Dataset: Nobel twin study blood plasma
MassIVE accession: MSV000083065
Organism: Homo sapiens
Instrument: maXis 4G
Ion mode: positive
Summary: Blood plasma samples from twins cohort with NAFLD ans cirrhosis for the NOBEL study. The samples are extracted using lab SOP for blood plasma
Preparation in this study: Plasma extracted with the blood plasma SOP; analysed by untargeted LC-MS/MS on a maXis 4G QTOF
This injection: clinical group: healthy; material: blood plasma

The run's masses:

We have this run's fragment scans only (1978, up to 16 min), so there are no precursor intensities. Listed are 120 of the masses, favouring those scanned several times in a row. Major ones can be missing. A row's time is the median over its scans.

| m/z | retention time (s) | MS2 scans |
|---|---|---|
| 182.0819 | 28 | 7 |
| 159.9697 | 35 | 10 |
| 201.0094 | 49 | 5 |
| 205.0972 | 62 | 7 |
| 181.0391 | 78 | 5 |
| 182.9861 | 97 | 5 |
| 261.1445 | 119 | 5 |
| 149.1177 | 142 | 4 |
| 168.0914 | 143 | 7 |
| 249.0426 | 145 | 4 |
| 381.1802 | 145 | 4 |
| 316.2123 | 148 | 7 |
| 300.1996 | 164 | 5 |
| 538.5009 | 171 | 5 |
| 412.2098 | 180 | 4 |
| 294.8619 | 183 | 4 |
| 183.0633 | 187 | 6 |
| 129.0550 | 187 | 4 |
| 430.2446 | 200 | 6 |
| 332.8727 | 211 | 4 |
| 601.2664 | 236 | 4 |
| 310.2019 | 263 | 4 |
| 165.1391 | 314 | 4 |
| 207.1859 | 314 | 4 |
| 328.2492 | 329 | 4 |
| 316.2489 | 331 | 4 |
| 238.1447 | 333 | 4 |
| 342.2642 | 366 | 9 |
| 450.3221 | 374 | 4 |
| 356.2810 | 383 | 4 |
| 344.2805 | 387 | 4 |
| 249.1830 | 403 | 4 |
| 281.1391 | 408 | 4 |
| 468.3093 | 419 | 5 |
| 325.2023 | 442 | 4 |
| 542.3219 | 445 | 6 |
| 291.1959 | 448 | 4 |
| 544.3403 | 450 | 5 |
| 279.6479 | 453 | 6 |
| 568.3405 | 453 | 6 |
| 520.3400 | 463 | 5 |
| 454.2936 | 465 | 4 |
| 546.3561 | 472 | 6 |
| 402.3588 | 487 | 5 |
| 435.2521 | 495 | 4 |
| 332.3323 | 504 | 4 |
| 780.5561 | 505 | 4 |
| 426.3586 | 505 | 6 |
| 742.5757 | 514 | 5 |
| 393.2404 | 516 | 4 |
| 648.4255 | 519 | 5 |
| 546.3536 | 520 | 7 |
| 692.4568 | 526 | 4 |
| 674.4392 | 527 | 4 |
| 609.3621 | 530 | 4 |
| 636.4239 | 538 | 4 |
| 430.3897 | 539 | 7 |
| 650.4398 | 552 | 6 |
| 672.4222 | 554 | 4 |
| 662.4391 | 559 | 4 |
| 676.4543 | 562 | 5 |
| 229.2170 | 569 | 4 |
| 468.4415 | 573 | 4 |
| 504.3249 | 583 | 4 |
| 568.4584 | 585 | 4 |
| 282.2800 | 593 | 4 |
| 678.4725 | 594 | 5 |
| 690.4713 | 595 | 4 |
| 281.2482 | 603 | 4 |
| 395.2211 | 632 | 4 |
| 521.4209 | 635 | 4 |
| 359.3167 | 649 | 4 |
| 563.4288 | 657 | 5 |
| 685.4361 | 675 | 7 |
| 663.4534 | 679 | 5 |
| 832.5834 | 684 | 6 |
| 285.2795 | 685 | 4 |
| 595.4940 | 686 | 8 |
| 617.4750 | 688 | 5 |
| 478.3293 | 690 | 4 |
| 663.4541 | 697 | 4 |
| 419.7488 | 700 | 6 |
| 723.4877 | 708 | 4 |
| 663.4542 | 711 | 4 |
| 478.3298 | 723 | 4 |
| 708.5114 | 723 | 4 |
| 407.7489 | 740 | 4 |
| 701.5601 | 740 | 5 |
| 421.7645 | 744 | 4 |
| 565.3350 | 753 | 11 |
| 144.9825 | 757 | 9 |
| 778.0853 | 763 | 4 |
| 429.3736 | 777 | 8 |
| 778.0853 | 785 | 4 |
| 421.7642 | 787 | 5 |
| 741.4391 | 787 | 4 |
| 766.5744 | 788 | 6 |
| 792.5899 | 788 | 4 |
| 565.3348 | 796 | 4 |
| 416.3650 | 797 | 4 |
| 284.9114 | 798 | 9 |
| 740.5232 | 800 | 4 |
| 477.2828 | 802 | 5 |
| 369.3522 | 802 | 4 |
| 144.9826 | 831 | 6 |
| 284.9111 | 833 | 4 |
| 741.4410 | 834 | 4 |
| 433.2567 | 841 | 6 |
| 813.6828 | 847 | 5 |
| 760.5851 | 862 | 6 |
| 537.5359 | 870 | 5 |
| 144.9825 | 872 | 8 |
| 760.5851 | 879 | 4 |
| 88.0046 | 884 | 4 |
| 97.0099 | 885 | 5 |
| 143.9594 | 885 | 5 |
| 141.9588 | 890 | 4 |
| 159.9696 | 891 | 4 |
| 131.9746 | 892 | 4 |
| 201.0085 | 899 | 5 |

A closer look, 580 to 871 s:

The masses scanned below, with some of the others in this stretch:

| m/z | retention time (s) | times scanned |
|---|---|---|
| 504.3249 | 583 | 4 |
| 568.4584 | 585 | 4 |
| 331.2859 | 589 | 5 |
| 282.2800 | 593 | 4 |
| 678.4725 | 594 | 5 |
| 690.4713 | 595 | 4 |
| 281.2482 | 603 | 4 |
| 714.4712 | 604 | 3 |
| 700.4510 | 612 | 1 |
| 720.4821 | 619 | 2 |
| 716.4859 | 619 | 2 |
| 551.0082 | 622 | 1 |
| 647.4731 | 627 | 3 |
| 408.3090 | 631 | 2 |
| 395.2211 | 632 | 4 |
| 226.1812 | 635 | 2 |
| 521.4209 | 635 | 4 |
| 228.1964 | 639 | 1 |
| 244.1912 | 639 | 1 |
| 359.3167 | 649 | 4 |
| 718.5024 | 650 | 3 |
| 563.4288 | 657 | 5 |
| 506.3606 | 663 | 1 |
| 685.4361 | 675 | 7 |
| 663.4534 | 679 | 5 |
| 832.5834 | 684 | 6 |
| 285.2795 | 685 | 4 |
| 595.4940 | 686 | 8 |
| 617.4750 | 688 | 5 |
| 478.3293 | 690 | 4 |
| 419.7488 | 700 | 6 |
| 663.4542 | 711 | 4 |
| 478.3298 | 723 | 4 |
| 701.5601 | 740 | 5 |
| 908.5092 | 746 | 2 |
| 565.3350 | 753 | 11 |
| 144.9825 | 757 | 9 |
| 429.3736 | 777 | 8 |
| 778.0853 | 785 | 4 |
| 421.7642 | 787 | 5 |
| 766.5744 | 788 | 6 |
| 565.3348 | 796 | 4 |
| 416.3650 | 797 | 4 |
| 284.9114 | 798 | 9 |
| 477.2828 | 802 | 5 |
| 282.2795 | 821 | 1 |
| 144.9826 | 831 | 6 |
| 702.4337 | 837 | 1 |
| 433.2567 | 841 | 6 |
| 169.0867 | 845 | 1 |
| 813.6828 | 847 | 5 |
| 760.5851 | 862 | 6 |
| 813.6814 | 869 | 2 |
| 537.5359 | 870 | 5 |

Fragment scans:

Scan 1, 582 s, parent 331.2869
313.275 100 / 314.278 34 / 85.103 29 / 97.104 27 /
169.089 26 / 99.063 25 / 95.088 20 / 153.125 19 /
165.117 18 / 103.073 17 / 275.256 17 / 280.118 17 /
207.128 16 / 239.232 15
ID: Tentative composition C19H39O4+. This scan alone may not settle the call. Some main peaks are unassigned, so the spectrum may be mixed.

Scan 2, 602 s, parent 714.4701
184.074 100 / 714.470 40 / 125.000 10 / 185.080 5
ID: Tentative composition C38H69NO9P+. Confidence 0.72.
Assigned peaks:
  714.470: C38H69NO9P+ precursor
  184.074: C5H15NO4P+
  125.000: C2H6O4P+

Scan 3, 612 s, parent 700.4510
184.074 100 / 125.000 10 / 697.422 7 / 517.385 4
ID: Tentative composition C35H68NNaO9P+. Confidence 0.90. Class: Glycerophospholipids. Another ion of the same compound would help confirm this.

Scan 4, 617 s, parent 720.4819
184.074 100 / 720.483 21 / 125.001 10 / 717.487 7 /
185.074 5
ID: Tentative composition C37H71NO10P+. Confidence 0.75.
Assigned peaks:
  720.483: C37H71NO10P+ precursor
  184.074: C5H15NO4P+

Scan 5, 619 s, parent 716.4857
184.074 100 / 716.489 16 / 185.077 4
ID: Tentative composition C38H71NO9P+. This scan alone may not settle the call. Confidence 0.74.
Assigned peaks:
  716.489: C38H71NO9P+ precursor
  184.074: C5H15NO4P+

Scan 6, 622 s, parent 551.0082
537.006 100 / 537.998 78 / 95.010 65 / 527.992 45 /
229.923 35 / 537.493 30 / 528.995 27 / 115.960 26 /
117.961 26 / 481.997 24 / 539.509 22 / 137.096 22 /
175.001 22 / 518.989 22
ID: Formula: undetermined. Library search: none.

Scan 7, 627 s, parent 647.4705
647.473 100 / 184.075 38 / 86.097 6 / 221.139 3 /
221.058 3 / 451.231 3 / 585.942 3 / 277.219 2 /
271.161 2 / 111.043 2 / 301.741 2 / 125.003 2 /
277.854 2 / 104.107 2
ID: Low-mass fragments fit 104.107 C5H14NO+, 86.097 C5H12N+. Formula: undetermined. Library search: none.

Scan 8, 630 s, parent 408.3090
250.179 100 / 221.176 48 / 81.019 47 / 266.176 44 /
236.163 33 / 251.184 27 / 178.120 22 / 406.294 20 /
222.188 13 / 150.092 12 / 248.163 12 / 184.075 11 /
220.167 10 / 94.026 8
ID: Tentative composition C24H42NO4+. This scan alone may not settle the call.

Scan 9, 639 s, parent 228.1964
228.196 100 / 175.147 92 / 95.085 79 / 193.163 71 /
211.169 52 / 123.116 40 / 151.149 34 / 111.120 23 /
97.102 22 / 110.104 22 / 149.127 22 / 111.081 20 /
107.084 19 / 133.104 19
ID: The ion is C13H26NO2+.

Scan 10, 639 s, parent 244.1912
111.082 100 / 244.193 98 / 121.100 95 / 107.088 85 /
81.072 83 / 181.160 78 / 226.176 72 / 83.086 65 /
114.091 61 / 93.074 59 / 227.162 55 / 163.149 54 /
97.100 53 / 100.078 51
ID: The ion is C13H26NO3+. Some main peaks are unassigned, so the spectrum may be mixed.

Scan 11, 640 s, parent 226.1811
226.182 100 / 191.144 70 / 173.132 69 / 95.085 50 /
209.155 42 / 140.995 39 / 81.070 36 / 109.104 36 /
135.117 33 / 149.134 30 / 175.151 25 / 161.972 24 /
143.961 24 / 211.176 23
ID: The ion is C13H24NO2+.

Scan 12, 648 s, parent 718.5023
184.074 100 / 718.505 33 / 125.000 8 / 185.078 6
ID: Tentative composition C38H73NO9P+. This scan alone may not settle the call. Confidence 0.87.
Assigned peaks:
  718.505: C38H73NO9P+ precursor
  184.074: C5H15NO4P+
  125.000: C2H6O4P+

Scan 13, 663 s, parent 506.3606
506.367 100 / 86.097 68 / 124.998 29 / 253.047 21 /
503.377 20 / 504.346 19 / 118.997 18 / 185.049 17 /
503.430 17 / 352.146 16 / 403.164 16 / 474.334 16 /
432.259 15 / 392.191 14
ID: Neutral losses: CH4O to 474.334. Low-mass fragments fit 86.097 C5H12N+. Possible markers: 86.097 (leucine or isoleucine immonium). Formula: undetermined. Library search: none.

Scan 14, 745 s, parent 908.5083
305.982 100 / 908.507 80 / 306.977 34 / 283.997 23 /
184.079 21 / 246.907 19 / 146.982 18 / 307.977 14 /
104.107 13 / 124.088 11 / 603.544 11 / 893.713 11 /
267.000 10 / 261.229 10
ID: Low-mass fragments fit 104.107 C5H14NO+. Formula: undetermined. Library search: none.

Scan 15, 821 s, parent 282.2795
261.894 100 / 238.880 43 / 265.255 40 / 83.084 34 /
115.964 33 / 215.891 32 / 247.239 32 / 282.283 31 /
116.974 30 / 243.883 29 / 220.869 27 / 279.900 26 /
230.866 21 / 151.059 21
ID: Tentative composition C18H36NO+. Some main peaks are unassigned, so the spectrum may be mixed.

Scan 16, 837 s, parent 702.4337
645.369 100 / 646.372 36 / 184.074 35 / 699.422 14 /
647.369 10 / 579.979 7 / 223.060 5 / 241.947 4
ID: Tentative composition C36H65NO10P+. Confidence 0.58.
Assigned peaks:
  645.369: C32H56NO10P+•
  223.060: C11H11O5+
  184.074: C5H15NO4P+

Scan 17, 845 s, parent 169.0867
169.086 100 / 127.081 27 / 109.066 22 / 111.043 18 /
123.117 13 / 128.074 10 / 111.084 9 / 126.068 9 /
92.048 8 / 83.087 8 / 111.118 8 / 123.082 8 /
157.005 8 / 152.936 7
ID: Tentative composition C9H13O3+.

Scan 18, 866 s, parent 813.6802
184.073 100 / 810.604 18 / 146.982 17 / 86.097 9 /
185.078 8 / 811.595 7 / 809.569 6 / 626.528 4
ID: Likely formula C47H93N2O6P ([M+H]+, ion C47H94N2O6P+). Confidence 0.90. Class: Sphingolipids.
Assigned peaks:
  626.528: C37H73NO4P+
  184.073: C5H15NO4P+
  86.097: C5H12N+

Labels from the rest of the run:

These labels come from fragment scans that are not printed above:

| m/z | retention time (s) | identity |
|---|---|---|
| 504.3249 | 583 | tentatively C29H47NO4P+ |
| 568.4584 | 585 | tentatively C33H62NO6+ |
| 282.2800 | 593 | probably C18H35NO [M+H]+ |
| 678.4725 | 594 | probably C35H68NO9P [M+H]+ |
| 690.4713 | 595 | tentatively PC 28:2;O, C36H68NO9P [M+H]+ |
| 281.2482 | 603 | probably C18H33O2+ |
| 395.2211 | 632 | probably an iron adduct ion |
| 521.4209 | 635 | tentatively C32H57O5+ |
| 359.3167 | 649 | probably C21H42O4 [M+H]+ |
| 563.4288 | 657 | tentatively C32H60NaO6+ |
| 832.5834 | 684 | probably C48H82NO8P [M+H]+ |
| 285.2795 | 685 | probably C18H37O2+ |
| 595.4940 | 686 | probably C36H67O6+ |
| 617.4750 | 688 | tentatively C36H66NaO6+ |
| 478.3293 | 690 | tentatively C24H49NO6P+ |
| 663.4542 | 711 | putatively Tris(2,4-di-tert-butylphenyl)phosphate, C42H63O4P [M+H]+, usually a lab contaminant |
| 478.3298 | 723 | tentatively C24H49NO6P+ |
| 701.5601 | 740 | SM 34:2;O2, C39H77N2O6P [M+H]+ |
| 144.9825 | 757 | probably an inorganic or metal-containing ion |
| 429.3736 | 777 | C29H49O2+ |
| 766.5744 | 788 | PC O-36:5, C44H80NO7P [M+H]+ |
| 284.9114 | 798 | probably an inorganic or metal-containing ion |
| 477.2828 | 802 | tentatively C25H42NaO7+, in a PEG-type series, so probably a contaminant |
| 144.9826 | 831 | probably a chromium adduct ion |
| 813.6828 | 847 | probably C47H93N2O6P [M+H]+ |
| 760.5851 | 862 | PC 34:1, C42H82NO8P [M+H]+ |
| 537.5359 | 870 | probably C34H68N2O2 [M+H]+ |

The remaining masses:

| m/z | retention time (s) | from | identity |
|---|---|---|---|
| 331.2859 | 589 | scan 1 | tentatively C19H39O4+ (the spectrum may be mixed) |
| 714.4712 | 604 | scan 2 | tentatively C38H69NO9P+ |
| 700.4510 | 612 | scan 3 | tentatively C35H68NNaO9P+ |
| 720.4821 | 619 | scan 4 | tentatively C37H71NO10P+ |
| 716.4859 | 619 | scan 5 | tentatively C38H71NO9P+ |
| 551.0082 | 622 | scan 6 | unlabelled |
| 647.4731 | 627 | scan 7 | unlabelled |
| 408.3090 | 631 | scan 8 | tentatively C24H42NO4+ |
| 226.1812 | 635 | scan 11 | probably C13H24NO2+ |
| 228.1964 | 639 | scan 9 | probably C13H26NO2+ |
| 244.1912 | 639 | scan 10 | probably C13H26NO3+ (the spectrum may be mixed) |
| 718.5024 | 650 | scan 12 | tentatively C38H73NO9P+ |
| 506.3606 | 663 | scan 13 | unlabelled |
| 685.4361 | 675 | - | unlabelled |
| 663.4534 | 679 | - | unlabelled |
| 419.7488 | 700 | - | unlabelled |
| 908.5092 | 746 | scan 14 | unlabelled |
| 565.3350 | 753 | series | probably an ethoxylated polymer, in a series with steps of C2H4O |
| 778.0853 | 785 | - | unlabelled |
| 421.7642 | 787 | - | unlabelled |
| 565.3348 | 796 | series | probably an ethoxylated polymer, in a series with steps of C2H4O |
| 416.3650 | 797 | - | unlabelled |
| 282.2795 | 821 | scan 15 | tentatively C18H36NO+ (the spectrum may be mixed) |
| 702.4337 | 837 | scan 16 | tentatively C36H65NO10P+ |
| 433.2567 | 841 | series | probably an ethoxylated polymer, in a series with steps of C2H4O |
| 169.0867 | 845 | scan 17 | tentatively C9H13O3+ |
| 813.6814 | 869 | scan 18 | probably C47H93N2O6P [M+H]+ |